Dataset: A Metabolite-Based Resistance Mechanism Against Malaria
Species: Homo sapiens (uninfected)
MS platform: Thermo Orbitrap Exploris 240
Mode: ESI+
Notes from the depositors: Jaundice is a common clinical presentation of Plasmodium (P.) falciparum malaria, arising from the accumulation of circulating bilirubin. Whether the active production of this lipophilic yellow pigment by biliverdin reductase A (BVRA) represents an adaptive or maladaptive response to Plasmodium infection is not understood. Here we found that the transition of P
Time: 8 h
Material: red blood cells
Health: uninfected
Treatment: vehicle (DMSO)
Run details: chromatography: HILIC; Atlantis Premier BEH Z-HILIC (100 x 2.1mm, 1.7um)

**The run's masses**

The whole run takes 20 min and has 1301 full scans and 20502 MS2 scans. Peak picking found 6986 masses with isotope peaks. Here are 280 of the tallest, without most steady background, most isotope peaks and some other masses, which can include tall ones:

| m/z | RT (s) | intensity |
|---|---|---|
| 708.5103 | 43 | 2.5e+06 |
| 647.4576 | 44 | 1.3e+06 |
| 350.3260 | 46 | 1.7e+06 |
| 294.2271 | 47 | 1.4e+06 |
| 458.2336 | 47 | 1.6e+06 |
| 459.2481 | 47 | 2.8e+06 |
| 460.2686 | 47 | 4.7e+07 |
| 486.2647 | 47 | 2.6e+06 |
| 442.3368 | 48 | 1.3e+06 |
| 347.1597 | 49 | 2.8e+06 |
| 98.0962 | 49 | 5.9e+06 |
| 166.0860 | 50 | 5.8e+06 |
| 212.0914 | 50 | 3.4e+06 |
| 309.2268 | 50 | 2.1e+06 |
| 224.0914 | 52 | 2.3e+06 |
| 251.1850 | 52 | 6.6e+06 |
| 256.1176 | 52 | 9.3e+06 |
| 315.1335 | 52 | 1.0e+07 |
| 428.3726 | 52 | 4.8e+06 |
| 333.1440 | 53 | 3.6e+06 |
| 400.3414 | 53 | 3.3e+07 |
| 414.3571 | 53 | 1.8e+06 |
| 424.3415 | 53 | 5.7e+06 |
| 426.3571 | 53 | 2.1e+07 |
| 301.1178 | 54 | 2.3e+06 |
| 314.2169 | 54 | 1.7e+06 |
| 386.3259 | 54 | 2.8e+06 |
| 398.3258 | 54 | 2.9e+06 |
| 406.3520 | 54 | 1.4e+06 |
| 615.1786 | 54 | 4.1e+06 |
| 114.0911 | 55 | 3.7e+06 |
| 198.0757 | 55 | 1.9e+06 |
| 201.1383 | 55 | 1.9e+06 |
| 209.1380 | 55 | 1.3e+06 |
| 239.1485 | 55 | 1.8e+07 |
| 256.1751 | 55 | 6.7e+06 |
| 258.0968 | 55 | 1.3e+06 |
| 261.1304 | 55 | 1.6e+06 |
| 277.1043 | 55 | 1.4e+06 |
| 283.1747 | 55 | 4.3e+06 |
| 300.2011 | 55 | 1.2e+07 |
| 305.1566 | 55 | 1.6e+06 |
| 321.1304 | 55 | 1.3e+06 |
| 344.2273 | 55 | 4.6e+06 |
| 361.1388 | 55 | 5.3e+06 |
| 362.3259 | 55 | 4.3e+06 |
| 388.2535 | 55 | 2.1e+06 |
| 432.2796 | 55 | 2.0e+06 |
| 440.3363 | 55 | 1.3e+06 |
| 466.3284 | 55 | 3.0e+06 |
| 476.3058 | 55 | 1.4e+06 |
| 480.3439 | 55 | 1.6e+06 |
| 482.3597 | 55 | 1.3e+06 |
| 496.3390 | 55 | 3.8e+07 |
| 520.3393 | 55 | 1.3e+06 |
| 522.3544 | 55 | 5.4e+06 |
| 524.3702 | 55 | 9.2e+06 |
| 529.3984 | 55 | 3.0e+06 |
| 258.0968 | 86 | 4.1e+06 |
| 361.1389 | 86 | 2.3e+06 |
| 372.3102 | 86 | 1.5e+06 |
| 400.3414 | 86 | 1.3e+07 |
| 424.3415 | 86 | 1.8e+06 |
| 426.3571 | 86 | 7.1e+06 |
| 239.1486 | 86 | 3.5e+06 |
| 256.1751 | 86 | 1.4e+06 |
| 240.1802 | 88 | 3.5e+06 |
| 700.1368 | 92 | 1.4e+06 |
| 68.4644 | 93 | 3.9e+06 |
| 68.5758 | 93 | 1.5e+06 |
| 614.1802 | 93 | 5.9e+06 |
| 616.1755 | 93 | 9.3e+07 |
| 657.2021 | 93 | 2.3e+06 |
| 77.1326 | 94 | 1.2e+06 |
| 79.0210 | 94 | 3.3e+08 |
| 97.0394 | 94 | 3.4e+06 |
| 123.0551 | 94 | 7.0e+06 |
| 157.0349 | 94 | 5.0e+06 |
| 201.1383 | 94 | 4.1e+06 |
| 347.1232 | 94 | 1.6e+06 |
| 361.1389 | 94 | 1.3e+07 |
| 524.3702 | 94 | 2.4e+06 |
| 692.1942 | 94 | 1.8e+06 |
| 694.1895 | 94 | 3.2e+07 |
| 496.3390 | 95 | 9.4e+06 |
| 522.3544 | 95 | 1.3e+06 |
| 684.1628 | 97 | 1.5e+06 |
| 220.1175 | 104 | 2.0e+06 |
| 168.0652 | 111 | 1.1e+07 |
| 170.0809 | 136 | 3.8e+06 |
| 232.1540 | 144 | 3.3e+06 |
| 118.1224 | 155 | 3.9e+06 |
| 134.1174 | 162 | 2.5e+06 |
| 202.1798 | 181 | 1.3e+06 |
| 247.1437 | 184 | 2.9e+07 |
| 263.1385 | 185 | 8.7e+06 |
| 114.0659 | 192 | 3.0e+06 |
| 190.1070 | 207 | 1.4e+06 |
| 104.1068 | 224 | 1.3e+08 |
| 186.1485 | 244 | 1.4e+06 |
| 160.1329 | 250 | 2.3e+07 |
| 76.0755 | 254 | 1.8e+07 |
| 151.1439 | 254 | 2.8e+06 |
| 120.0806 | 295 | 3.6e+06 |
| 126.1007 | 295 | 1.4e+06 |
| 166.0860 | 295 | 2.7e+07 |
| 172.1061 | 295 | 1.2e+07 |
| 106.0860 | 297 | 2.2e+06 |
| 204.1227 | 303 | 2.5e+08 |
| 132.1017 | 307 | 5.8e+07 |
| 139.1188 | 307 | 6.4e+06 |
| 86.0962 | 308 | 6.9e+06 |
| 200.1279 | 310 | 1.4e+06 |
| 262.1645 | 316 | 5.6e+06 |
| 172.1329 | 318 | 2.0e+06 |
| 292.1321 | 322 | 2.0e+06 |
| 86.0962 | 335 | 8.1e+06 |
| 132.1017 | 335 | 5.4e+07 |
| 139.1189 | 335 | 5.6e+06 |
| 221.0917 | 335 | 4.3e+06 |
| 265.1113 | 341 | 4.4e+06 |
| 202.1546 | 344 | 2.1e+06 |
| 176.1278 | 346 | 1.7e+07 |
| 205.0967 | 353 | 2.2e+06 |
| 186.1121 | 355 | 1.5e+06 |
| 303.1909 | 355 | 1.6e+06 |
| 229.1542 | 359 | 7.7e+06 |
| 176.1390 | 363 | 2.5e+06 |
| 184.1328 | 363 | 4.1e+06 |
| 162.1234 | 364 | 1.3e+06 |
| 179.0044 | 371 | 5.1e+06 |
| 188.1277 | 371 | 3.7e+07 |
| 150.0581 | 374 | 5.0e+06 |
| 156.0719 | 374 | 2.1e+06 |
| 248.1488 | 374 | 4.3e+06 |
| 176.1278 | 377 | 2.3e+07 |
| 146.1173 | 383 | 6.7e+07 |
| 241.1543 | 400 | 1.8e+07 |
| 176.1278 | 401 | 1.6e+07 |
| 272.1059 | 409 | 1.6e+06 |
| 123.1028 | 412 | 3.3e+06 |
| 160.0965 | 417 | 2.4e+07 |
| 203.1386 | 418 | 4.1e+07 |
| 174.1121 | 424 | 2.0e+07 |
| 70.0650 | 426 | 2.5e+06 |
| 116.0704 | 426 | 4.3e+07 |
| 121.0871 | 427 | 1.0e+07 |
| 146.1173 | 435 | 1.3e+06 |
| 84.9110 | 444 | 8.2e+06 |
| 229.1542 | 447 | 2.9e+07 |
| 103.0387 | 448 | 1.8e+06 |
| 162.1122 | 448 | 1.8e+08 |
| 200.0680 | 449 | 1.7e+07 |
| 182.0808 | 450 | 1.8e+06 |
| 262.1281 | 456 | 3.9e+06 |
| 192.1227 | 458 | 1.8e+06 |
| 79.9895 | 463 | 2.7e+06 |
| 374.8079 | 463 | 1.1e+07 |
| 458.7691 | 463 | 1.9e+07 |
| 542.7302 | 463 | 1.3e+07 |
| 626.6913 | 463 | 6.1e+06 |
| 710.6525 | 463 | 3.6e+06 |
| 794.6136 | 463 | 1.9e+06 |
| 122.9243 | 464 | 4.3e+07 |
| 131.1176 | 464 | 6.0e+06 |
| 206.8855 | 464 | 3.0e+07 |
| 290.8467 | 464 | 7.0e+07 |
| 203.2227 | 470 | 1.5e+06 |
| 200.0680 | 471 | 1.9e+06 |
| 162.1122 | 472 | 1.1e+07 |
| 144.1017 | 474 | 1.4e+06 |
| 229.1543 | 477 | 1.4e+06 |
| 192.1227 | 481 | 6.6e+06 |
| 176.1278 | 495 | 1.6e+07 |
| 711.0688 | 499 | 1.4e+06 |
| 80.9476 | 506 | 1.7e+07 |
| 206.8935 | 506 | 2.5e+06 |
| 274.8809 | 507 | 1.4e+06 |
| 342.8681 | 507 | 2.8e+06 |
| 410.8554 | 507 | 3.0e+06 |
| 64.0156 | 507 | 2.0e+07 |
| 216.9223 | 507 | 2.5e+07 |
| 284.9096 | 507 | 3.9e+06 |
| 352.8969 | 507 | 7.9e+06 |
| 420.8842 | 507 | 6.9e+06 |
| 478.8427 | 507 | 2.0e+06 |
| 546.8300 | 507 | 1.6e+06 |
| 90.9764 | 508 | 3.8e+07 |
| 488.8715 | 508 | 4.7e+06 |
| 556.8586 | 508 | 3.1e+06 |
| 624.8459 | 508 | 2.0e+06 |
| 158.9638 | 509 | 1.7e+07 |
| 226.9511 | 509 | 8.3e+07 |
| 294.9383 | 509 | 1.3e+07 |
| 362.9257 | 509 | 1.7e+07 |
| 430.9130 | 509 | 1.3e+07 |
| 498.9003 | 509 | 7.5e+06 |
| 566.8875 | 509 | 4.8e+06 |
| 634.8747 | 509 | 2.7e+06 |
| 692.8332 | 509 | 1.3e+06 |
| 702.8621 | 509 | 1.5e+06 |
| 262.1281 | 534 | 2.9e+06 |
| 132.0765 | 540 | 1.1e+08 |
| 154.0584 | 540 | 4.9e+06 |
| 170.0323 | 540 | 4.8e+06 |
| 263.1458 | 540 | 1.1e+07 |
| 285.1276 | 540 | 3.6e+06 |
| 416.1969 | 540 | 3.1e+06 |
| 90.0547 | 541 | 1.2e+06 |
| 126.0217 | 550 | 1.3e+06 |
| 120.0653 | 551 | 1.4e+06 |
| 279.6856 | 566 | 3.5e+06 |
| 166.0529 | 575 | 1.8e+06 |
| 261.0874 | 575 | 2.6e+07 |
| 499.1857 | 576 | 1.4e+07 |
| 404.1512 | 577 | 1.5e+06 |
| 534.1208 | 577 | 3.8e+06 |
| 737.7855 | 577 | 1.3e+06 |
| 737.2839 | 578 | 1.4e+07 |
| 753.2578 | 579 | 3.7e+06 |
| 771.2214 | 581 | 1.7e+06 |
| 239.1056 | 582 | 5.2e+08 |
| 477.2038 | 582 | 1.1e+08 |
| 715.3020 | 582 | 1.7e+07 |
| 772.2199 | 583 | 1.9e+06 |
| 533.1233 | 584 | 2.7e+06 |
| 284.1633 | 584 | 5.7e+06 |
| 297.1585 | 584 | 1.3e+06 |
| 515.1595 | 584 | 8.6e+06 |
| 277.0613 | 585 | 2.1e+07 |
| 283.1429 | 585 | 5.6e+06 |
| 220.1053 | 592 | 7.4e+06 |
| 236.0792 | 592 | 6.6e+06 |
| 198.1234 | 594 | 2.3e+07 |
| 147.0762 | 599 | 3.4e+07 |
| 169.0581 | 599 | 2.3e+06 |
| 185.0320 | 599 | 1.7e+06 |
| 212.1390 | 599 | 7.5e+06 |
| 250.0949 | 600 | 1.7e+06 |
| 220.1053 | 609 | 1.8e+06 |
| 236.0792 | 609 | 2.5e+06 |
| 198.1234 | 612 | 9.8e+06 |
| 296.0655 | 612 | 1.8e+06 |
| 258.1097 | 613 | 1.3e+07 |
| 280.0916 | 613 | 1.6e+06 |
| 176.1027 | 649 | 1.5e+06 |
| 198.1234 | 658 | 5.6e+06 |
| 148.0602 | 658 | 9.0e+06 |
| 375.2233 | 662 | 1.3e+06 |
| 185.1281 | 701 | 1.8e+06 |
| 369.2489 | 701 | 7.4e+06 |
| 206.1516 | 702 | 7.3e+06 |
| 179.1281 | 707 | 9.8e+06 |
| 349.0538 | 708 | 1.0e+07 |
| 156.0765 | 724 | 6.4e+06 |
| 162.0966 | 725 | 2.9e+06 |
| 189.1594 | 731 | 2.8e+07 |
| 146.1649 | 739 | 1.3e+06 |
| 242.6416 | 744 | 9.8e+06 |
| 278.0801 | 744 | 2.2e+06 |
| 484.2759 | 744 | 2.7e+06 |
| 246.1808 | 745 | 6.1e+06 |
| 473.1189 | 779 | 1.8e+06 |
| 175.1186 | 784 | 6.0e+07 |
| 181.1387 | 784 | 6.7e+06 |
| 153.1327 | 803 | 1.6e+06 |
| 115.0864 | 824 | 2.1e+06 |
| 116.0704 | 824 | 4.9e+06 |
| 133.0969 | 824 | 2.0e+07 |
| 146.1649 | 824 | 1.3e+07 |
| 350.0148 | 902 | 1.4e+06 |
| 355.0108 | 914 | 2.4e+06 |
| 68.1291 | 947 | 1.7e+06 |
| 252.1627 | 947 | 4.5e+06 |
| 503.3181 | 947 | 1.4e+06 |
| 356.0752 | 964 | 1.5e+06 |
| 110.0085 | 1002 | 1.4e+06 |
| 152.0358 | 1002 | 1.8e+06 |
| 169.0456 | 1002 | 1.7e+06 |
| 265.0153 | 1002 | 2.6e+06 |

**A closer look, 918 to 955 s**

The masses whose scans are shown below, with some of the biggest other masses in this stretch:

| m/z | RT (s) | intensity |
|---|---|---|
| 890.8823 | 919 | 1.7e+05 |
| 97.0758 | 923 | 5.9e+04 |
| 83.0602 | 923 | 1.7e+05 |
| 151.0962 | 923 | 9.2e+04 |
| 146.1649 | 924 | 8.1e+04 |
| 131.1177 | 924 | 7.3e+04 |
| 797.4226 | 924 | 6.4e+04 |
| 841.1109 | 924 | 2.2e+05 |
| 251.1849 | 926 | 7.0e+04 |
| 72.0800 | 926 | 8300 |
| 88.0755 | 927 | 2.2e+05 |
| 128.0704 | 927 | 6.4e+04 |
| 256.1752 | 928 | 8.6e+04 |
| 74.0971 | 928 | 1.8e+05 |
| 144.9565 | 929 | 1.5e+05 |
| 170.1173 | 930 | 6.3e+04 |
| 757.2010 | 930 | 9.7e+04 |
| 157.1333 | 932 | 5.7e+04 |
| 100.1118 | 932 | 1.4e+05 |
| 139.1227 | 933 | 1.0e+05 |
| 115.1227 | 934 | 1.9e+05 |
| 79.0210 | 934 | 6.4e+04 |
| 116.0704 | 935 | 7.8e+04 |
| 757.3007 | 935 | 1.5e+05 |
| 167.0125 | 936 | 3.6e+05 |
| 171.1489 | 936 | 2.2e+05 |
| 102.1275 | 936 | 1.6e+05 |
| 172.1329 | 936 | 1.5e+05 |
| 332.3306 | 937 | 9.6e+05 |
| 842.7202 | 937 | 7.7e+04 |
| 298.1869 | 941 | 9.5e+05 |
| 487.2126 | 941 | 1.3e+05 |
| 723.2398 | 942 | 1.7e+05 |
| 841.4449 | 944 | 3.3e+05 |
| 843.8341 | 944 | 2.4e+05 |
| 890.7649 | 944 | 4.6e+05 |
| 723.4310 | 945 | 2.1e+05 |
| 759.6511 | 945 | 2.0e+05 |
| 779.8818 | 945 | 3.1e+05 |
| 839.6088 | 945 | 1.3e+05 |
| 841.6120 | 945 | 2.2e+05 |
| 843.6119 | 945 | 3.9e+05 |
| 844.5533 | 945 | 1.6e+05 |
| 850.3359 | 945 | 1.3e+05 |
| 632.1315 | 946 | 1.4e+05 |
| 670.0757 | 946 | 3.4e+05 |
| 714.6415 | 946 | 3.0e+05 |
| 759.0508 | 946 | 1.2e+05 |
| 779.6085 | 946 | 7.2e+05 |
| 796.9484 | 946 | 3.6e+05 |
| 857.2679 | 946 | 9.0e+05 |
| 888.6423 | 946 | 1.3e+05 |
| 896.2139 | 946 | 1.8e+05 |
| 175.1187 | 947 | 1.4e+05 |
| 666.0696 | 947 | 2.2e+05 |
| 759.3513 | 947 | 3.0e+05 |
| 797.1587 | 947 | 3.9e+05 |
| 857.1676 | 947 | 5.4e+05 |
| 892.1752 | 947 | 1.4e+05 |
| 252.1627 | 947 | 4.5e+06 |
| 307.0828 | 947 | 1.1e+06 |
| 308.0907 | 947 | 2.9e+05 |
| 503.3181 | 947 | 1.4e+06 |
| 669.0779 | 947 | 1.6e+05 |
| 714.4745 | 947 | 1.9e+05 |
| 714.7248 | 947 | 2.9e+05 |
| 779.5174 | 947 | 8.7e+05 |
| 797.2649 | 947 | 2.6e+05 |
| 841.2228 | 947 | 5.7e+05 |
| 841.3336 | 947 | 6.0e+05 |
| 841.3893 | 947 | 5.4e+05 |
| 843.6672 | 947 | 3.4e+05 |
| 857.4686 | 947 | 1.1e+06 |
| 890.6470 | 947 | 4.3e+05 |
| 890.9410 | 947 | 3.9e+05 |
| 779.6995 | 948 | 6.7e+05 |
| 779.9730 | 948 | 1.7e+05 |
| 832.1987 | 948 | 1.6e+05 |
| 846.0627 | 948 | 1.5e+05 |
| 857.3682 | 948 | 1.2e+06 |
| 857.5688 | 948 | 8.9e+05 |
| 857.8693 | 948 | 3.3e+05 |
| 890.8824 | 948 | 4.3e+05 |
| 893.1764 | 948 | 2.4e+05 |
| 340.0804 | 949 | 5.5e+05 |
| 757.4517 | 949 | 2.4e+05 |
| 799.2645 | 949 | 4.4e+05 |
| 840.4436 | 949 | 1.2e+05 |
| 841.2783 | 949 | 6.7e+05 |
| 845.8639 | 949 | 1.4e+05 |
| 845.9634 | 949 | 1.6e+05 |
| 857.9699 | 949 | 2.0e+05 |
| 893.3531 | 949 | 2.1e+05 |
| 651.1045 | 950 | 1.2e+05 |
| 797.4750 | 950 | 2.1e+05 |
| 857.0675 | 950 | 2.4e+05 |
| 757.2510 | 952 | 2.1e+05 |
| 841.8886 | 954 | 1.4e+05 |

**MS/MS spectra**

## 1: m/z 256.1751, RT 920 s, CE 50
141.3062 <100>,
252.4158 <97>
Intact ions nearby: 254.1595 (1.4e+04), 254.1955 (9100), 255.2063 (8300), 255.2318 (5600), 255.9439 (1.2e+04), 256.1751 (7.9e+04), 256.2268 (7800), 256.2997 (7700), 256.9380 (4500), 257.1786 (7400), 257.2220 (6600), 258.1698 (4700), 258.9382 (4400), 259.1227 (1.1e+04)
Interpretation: Ion formula C10H26NO6+; adduct and structure open. Another ion of the same compound would help confirm this. Much of the strong signal is not assigned to this ion.

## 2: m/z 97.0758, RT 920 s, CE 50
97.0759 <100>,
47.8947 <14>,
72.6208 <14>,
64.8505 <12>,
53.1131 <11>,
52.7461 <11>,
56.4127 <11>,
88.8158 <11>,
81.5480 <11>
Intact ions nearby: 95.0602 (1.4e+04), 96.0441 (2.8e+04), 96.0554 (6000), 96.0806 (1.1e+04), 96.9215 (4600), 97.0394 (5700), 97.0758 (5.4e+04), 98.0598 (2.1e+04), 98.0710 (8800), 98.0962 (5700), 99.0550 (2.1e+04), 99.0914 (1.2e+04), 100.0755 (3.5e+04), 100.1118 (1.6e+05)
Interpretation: Ion formula C5H9N2+; adduct and structure open. A better scan would help confirm this.

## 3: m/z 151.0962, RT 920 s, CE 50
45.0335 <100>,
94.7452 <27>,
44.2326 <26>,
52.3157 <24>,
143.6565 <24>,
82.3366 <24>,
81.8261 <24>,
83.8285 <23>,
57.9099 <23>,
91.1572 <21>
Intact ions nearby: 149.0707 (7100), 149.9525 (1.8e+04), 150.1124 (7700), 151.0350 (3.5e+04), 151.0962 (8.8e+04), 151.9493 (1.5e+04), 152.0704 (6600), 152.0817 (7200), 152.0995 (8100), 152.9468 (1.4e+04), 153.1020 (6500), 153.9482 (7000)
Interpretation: Ion formula C6H15O4+; adduct and structure open. Much of the strong signal is not assigned to this ion.

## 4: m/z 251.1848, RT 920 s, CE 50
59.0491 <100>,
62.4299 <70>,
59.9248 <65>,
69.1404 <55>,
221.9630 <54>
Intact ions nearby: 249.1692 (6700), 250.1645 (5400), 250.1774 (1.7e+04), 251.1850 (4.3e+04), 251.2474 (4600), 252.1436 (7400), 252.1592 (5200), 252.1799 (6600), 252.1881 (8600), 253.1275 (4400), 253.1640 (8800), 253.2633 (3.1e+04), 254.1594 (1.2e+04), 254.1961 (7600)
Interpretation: Ion formula probably C12H27O5+. Much of the strong signal is not assigned to this ion.

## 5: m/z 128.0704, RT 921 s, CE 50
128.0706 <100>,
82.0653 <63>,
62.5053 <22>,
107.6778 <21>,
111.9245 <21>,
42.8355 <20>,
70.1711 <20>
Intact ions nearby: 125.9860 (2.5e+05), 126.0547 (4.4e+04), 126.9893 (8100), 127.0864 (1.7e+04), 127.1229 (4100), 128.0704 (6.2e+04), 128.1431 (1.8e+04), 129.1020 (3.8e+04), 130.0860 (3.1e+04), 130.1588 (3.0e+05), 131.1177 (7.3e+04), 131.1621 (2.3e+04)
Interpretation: Ion formula C6H10NO2+; adduct and structure open. A better scan would help confirm this.

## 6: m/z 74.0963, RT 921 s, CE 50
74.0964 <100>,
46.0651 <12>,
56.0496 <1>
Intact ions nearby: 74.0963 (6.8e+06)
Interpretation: Ion formula C4H12N+; adduct and structure open. May be an in-source fragment. (p = 1.00).
Fragment ions: 46.0651 C2H8N+ (C2H4 lost); 74.0964 C4H12N+ (precursor)

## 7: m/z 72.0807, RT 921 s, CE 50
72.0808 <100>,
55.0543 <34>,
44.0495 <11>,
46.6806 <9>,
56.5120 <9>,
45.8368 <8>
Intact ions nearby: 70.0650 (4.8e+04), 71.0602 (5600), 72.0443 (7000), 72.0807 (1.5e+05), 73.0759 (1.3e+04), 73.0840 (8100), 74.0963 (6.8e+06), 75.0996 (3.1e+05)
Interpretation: Likely formula C4H9N ([M+H]+, ion C4H10N+). (p = 0.88).
Ranked candidates: Pyrrolidine, C1CCNC1 as [M+H]+ (0.22); 1-aminobutan-2-ol, CCC(O)CN as [M+H-H2O]+ (0.03); something else (0.75)
Fragment ions: 44.0495 C2H6N+ (C2H4 lost); 55.0543 C4H7+ (NH3 lost); 72.0808 C4H10N+ (precursor)

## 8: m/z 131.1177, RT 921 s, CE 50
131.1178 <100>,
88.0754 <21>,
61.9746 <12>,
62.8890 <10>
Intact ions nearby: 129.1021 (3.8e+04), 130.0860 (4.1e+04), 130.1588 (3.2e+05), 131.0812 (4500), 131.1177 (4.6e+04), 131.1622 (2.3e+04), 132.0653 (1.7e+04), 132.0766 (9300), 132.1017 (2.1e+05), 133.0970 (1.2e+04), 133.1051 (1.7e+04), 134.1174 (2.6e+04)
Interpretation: Likely formula C6H14N2O ([M+H]+, ion C6H15N2O+).

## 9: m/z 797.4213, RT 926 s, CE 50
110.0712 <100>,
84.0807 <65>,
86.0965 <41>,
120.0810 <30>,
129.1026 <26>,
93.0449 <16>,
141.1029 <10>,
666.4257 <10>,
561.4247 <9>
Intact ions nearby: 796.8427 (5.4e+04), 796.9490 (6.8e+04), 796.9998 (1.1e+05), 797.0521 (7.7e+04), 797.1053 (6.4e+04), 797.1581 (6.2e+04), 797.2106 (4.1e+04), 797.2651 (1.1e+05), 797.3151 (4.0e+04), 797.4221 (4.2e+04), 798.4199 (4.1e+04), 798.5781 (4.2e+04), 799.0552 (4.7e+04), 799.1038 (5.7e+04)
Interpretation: Not annotated. The spectrum may be mixed.

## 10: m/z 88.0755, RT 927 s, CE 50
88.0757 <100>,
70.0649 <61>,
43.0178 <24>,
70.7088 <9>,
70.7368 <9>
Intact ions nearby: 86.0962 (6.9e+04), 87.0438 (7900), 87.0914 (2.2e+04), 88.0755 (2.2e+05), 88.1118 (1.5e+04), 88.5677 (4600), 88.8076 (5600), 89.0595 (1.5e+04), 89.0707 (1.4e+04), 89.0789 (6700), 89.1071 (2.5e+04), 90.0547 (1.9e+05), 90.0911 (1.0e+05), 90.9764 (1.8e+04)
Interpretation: Likely formula C4H9NO ([M+H]+, ion C4H10NO+). (p = 0.88).
Ranked candidates for C4H9NO [M+H]+: Dimethylacetamide, CC(=O)N(C)C (0.24); 3-aminobutan-2-one, CC(=O)C(C)N (0.07); pyrrolidin-3-ol, OC1CCNC1 (0.04); 2-(1-Aziridinyl)ethanol, OCCN1CC1 (0.03); something else (0.62)
Fragment ions: 43.0178 C2H3O+ (C2H7N lost); 70.0649 C4H8N+ (H2O lost); 88.0757 C4H10NO+ (precursor)

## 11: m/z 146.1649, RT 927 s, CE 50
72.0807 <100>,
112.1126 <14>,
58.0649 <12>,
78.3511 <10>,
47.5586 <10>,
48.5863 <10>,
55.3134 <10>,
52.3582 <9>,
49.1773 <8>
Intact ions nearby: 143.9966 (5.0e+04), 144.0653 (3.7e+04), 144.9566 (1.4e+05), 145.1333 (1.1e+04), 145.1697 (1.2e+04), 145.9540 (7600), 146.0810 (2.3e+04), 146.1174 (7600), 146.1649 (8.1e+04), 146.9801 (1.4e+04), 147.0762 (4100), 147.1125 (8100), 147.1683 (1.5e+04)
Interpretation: Likely spermidine, NCCCCNCCCN or a close isomer (C7H19N3, [M+H]+). (p = 0.84). Likely class: Organonitrogen compounds.
Ranked candidates for C7H19N3 [M+H]+: spermidine, NCCCCNCCCN (0.45); something else (0.55)
Fragment ions: 58.0649 C3H8N+ (C4H12N2 lost); 72.0807 C4H10N+ (C3H10N2 lost)

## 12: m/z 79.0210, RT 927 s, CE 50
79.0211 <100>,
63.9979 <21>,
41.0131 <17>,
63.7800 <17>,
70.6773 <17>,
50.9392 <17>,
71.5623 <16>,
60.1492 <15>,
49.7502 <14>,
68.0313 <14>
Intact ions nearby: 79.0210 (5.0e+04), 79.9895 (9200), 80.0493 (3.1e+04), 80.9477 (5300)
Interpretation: Ion formula probably C2H7OS+. Much of the strong signal is not assigned to this ion.

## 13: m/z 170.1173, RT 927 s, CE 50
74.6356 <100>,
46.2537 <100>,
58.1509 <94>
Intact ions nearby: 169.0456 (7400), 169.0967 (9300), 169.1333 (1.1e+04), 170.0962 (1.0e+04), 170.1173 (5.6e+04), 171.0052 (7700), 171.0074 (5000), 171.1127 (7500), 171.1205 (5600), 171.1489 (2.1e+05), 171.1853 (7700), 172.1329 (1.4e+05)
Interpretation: Ion formula C9H16NO2+; adduct and structure open. A better scan would help confirm this. Much of the strong signal is not assigned to this ion.

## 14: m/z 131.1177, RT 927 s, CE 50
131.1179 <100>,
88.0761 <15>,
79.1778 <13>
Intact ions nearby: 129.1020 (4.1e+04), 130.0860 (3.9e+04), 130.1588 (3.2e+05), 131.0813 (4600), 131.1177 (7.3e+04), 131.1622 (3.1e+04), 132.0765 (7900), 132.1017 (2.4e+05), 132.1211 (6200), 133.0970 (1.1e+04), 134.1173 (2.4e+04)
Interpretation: Likely formula C6H14N2O ([M+H]+, ion C6H15N2O+). A better scan would help confirm this. (p = 0.79).
Fragment ions: 88.0761 C4H10NO+ (C2H5N lost); 131.1179 C6H15N2O+ (precursor)

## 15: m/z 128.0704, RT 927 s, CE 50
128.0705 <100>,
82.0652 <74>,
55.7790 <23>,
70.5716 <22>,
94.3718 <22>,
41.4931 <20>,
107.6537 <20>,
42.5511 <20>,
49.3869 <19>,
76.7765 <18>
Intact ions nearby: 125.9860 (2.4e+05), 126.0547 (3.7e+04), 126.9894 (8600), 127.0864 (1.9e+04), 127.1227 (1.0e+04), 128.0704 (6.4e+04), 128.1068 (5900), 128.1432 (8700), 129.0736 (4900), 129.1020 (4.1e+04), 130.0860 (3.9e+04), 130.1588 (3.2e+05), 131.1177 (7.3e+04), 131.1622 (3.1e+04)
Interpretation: Ion formula C6H10NO2+; adduct and structure open. A better scan would help confirm this.

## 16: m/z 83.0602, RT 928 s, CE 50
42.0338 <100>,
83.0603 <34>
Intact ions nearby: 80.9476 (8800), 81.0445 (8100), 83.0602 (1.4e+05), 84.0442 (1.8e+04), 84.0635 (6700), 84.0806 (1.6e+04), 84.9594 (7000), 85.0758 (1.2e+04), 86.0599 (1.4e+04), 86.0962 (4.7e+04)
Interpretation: Ion formula C4H7N2+; adduct and structure open. A better scan would help confirm this. (p = 0.98).
Fragment ions: 42.0338 C2H4N+ (C2H3N lost); 83.0603 C4H7N2+ (precursor)

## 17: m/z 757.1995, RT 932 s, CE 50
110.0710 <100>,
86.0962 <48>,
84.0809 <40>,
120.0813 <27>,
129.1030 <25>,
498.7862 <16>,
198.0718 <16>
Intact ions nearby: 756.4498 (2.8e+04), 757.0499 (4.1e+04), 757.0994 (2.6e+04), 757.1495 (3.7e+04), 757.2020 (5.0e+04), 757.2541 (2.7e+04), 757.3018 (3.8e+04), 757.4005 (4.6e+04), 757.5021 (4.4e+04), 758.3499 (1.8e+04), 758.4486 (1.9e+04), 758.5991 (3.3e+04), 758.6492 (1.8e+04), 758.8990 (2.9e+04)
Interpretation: Unknown. The spectrum may be mixed.

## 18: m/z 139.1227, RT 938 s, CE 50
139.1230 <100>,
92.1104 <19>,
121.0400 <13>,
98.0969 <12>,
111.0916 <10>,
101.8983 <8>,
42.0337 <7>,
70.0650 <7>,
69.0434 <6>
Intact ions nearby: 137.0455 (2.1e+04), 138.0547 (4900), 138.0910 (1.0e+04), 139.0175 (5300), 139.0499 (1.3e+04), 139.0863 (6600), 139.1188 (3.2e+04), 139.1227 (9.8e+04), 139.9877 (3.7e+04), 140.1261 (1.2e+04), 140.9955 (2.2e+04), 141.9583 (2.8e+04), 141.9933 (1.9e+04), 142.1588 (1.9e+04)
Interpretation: Ion formula C8H15N2+; adduct and structure open.

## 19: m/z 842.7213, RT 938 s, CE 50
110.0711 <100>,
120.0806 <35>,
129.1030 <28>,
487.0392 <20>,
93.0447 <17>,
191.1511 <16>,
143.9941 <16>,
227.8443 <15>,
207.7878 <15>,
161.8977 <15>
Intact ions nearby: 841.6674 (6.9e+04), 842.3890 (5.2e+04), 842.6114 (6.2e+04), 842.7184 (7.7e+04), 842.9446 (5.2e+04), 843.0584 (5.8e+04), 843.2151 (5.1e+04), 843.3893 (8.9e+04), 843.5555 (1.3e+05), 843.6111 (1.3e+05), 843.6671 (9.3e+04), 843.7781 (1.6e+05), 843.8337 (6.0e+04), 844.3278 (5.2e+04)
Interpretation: Not annotated. The spectrum may be mixed.

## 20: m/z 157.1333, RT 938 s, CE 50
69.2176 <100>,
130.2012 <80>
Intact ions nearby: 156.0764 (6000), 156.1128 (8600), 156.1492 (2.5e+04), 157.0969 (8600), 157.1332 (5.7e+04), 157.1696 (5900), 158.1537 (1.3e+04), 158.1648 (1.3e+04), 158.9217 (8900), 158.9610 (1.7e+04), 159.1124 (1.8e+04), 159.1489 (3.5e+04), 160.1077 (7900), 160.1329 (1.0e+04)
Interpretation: Ion formula C8H17N2O+; adduct and structure open. A better scan would help confirm this. Much of the strong signal is not assigned to this ion.

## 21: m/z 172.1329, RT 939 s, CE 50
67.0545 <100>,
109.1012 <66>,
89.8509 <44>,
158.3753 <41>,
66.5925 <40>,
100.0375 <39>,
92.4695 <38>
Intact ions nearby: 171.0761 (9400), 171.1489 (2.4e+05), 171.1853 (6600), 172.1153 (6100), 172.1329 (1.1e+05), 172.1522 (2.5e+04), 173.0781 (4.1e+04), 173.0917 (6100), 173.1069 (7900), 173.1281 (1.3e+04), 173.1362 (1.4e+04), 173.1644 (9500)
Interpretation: Ion formula C9H18NO2+; adduct and structure open. Much of the strong signal is not assigned to this ion.

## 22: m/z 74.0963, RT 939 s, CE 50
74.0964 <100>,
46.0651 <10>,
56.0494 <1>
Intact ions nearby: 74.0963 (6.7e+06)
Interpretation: Ion formula C4H12N+; adduct and structure open. (p = 1.00). Likely class: Organonitrogen compounds. May be an in-source fragment.
Fragment ions: 46.0651 C2H8N+ (C2H4 lost); 74.0964 C4H12N+ (precursor)

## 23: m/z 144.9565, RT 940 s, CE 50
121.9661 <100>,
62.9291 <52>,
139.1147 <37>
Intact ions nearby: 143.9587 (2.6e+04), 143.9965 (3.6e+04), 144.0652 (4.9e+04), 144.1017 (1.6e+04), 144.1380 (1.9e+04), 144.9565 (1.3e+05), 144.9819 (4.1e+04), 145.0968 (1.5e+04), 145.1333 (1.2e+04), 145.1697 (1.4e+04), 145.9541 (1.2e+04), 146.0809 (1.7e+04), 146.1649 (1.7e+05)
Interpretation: Likely inorganic or metal-containing ion. A better scan would help confirm this. (p = 0.78)

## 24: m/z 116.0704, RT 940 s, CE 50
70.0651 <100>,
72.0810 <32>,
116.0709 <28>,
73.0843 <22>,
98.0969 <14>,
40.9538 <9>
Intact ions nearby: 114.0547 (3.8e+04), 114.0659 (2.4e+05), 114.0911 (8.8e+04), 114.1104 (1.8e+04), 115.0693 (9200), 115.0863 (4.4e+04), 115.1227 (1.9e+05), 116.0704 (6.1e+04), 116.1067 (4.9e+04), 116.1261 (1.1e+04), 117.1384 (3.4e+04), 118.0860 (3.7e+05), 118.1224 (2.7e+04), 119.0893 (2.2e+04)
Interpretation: Proline, O=C(O)C1CCCN1; C5H9NO2, [M+H]+. No standard was run. (p = 0.93). Likely class: Carboxylic acids and derivatives.
Ranked candidates for C5H9NO2 [M+H]+: Proline, O=C(O)C1CCCN1 (0.93); something else (0.07)
Fragment ions: 70.0651 C4H8N+ pyrrolinium (proline/pyrrolidine immonium); 72.0810 C4H10N+ (CO2 lost); 116.0709 C5H10NO2+ (precursor)

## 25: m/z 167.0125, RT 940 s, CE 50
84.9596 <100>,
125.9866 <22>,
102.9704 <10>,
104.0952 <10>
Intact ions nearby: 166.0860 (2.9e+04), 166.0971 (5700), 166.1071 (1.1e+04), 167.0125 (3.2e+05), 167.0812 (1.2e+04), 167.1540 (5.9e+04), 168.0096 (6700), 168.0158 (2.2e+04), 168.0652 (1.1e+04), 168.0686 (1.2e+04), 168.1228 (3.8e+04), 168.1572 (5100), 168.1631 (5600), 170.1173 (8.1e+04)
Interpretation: Likely inorganic or metal-containing ion. (p = 0.65)

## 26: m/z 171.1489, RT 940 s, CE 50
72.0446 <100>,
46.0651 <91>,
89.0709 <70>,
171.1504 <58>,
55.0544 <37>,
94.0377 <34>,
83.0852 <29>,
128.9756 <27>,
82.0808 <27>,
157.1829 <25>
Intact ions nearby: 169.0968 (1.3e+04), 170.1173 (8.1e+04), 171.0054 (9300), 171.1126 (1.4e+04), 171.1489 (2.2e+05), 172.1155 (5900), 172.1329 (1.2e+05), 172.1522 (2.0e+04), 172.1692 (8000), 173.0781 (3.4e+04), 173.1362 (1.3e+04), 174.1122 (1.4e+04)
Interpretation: [M+H]+ of C9H18N2O, probably 3-Cyclohexyl-1,1-dimethylurea, CN(C)C(=O)NC1CCCCC1. (p = 0.90). Likely class: Organic carbonic acids and derivatives.
Ranked candidates for C9H18N2O [M+H]+: 3-Cyclohexyl-1,1-dimethylurea, CN(C)C(=O)NC1CCCCC1 (0.90); something else (0.10)
Fragment ions: 46.0651 C2H8N+ (C7H11NO lost); 55.0544 C4H7+ (C5H12N2O lost); 72.0446 C3H6NO+ (C6H13N lost); 83.0852 C6H11+ (*C1CCCCC1); 89.0709 C3H9N2O+ (C6H10 lost); 171.1504 C9H19N2O+ (precursor)

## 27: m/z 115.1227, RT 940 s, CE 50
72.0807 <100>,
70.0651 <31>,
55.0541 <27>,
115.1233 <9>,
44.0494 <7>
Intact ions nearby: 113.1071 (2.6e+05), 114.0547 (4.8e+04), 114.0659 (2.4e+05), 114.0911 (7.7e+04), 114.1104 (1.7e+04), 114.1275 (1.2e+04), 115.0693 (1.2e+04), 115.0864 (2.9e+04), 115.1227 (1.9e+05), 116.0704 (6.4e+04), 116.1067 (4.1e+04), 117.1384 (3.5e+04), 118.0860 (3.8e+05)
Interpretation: Likely formula C6H14N2 ([M+H]+, ion C6H15N2+). (p = 0.74).
Ranked candidates for C6H14N2 [M+H]+: 2,4,5-trimethylimidazolidine, CC1NC(C)C(C)N1 (0.05); 2-methyl-1,3-diazepane, CC1NCCCCN1 (0.04); N'-ethenylbutane-1,4-diamine, C=CNCCCCN (0.04); 2-(aziridin-1-yl)-2-methylpropan-1-amine, CC(C)(CN)N1CC1 (0.03); something else (0.84)
Fragment ions: 44.0494 C2H6N+ (C4H9N lost); 55.0541 C4H7+ (C2H8N2 lost); 70.0651 C4H8N+ (C2H7N lost); 72.0807 C4H10N+ (C2H5N lost); 115.1233 C6H15N2+ (precursor)

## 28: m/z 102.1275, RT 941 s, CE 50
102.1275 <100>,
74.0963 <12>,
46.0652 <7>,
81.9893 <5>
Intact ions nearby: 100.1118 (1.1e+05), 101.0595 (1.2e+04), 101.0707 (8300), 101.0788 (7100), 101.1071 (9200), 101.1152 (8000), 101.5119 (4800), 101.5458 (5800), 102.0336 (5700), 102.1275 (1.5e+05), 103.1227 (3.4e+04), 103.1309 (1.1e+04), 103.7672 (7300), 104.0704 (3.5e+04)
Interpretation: Likely formula C6H15N ([M+H]+, ion C6H16N+). (p = 0.83). Likely class: Organonitrogen compounds.
Ranked candidates for C6H15N [M+H]+: Triethylamine, CCN(CC)CC (0.43); hexylamine, CCCCCCN (0.06); something else (0.51)
Fragment ions: 46.0652 C2H8N+ (C4H8 lost); 74.0963 C4H12N+ (C2H4 lost); 102.1275 C6H16N+ (precursor)

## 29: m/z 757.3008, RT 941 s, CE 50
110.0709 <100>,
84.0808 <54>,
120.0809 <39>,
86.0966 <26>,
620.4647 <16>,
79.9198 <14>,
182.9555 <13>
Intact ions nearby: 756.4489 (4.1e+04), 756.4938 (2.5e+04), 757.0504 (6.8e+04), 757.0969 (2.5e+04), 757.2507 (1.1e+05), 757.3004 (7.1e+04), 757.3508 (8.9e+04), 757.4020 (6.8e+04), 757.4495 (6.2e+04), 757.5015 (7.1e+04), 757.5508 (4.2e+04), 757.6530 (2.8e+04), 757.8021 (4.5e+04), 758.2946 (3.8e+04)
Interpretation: Unassigned. The spectrum may be mixed.

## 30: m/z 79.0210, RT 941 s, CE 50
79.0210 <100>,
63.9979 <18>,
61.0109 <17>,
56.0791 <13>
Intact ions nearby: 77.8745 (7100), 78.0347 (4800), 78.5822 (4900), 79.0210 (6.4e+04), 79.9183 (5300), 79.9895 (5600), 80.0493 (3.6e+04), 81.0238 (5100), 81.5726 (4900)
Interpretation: Likely formula C2H6OS ([M+H]+, ion C2H7OS+). (p = 0.83).
Ranked candidates for C2H6OS [M+H]+: Dimethyl sulfoxide, C[S+](C)[O-] (0.37); 2-Mercaptoethanol, OCCS (0.08); 1-sulfanylethanol, CC(O)S (0.08); something else (0.47)
Fragment ions: 61.0109 C2H5S+ (H2O lost); 79.0210 C2H7OS+ (precursor)

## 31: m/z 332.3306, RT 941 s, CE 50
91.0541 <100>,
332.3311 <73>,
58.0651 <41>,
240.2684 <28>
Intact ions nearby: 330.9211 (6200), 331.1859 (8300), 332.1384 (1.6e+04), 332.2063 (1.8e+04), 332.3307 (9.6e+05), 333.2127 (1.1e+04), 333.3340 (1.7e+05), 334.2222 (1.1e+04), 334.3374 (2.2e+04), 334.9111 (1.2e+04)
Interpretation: [M]+ of C23H42N: Benzyl-dimethyl-tetradecylammonium, CCCCCCCCCCCCCC[N+](C)(C)Cc1ccccc1, or an isomer much like it. (p = 0.97). Likely class: Benzene and substituted derivatives.
Fragment ions: 58.0651 C3H8N+; 91.0541 C7H7+; 240.2684 C16H34N+ (C7H8 lost); 332.3311 C23H42N+ (precursor)

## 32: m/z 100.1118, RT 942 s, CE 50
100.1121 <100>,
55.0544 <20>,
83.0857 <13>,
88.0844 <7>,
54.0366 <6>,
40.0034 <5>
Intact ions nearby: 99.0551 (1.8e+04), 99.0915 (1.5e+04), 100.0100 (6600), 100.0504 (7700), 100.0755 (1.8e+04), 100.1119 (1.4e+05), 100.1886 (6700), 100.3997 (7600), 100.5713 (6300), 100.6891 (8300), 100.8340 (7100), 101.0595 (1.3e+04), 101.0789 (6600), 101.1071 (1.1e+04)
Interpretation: Ion formula C6H14N+; adduct and structure open. (p = 1.00).
Fragment ions: 55.0544 C4H7+ (C2H7N lost); 83.0857 C6H11+ (NH3 lost); 100.1121 C6H14N+ (precursor)

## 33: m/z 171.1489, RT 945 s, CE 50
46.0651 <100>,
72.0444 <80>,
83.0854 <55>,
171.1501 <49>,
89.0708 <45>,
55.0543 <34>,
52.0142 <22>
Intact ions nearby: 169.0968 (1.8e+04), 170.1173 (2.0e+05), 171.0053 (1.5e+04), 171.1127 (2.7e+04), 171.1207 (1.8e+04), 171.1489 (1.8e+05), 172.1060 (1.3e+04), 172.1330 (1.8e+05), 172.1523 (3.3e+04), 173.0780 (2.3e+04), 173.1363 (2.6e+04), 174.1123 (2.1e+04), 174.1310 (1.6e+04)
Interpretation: 3-Cyclohexyl-1,1-dimethylurea, CN(C)C(=O)NC1CCCCC1; C9H18N2O, [M+H]+. No standard was run. (p = 0.92). Likely class: Organic carbonic acids and derivatives.
Ranked candidates for C9H18N2O [M+H]+: 3-Cyclohexyl-1,1-dimethylurea, CN(C)C(=O)NC1CCCCC1 (0.92); something else (0.08)
Fragment ions: 46.0651 C2H8N+ (C7H11NO lost); 55.0543 C4H7+ (C5H12N2O lost); 72.0444 C3H6NO+ (C6H13N lost); 83.0854 C6H11+ (*C1CCCCC1); 89.0708 C3H9N2O+ (C6H10 lost); 171.1501 C9H19N2O+ (precursor)

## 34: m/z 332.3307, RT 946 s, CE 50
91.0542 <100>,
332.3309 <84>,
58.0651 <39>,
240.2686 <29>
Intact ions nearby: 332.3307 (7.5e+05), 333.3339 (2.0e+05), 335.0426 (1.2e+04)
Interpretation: Ion formula C23H42N+; adduct and structure open. (p = 1.00). Likely class: Benzene and substituted derivatives.
Fragment ions: 58.0651 C3H8N+; 91.0542 C7H7+; 240.2686 C16H34N+ (C7H8 lost); 332.3309 C23H42N+ (precursor)

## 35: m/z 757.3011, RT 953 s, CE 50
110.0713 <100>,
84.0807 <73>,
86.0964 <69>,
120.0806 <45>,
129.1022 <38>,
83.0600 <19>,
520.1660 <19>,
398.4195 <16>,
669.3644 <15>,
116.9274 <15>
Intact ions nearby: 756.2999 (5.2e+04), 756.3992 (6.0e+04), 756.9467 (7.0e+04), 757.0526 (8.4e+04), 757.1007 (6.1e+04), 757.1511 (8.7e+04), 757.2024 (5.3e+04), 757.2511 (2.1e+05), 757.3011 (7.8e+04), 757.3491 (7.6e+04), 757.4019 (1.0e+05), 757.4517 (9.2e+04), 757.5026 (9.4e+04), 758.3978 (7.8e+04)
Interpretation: Unknown. The spectrum may be mixed.

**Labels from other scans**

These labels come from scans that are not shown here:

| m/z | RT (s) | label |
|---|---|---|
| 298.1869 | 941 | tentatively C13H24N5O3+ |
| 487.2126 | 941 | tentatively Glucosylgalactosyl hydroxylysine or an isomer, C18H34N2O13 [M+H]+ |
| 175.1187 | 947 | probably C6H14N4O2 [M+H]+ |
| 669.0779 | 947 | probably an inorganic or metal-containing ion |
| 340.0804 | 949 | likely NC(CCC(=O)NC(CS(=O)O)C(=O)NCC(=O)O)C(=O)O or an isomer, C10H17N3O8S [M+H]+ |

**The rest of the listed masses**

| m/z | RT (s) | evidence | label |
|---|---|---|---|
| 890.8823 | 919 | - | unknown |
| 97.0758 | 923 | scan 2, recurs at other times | probably C5H9N2+ (perhaps background, or a peak's tail) |
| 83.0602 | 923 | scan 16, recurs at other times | probably C4H7N2+ (perhaps background, or a peak's tail) |
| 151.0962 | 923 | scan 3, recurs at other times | probably C6H15O4+ (the spectrum may be mixed) (perhaps background, or a peak's tail) |
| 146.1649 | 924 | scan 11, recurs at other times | likely spermidine or an isomer, C7H19N3 [M+H]+ (perhaps background, or a peak's tail) |
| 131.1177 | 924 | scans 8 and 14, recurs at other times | probably C6H14N2O [M+H]+ (perhaps background, or a peak's tail) |
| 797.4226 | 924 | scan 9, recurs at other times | unknown (perhaps background, or a peak's tail) |
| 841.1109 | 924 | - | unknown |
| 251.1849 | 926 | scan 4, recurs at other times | tentatively C12H27O5+ (the spectrum may be mixed) (perhaps background, or a peak's tail) |
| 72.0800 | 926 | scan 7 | probably C4H9N [M+H]+ |
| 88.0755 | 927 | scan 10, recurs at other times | probably C4H9NO [M+H]+ (perhaps background, or a peak's tail) |
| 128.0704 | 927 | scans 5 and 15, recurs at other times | probably C6H10NO2+ (perhaps background, or a peak's tail) |
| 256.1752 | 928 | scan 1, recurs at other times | probably C10H26NO6+ (the spectrum may be mixed) (perhaps background, or a peak's tail) |
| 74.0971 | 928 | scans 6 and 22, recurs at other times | C4H12N+ (perhaps background, or a peak's tail) |
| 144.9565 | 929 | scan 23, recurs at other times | probably an inorganic or metal-containing ion (perhaps background, or a peak's tail) |
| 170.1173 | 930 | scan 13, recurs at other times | probably C9H16NO2+ (the spectrum may be mixed) (perhaps background, or a peak's tail) |
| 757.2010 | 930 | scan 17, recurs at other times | unknown (perhaps background, or a peak's tail) |
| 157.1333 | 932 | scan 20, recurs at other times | probably C8H17N2O+ (the spectrum may be mixed) (perhaps background, or a peak's tail) |
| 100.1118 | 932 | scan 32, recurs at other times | C6H14N+ (perhaps background, or a peak's tail) |
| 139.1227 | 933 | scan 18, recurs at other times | probably C8H15N2+ (perhaps background, or a peak's tail) |
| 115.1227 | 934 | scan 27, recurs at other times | probably C6H14N2 [M+H]+ (perhaps background, or a peak's tail) |
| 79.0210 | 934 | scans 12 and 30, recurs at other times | probably C2H6OS [M+H]+ (perhaps background, or a peak's tail) |
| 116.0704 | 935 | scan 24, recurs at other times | Proline, C5H9NO2 [M+H]+ (perhaps background, or a peak's tail) |
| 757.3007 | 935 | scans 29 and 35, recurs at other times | unknown (perhaps background, or a peak's tail) |
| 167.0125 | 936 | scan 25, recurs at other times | probably an inorganic or metal-containing ion (perhaps background, or a peak's tail) |
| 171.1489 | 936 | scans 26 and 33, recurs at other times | likely 3-Cyclohexyl-1,1-dimethylurea, C9H18N2O [M+H]+ (perhaps background, or a peak's tail) |
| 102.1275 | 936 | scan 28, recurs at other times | probably C6H15N [M+H]+ (perhaps background, or a peak's tail) |
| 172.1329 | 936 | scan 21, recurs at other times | probably C9H18NO2+ (the spectrum may be mixed) (perhaps background, or a peak's tail) |
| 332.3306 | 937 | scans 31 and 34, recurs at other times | Benzyl-dimethyl-tetradecylammonium or an isomer, C23H42N [M]+, usually a lab contaminant (perhaps background, or a peak's tail) |
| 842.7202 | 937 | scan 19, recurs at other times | unknown (perhaps background, or a peak's tail) |
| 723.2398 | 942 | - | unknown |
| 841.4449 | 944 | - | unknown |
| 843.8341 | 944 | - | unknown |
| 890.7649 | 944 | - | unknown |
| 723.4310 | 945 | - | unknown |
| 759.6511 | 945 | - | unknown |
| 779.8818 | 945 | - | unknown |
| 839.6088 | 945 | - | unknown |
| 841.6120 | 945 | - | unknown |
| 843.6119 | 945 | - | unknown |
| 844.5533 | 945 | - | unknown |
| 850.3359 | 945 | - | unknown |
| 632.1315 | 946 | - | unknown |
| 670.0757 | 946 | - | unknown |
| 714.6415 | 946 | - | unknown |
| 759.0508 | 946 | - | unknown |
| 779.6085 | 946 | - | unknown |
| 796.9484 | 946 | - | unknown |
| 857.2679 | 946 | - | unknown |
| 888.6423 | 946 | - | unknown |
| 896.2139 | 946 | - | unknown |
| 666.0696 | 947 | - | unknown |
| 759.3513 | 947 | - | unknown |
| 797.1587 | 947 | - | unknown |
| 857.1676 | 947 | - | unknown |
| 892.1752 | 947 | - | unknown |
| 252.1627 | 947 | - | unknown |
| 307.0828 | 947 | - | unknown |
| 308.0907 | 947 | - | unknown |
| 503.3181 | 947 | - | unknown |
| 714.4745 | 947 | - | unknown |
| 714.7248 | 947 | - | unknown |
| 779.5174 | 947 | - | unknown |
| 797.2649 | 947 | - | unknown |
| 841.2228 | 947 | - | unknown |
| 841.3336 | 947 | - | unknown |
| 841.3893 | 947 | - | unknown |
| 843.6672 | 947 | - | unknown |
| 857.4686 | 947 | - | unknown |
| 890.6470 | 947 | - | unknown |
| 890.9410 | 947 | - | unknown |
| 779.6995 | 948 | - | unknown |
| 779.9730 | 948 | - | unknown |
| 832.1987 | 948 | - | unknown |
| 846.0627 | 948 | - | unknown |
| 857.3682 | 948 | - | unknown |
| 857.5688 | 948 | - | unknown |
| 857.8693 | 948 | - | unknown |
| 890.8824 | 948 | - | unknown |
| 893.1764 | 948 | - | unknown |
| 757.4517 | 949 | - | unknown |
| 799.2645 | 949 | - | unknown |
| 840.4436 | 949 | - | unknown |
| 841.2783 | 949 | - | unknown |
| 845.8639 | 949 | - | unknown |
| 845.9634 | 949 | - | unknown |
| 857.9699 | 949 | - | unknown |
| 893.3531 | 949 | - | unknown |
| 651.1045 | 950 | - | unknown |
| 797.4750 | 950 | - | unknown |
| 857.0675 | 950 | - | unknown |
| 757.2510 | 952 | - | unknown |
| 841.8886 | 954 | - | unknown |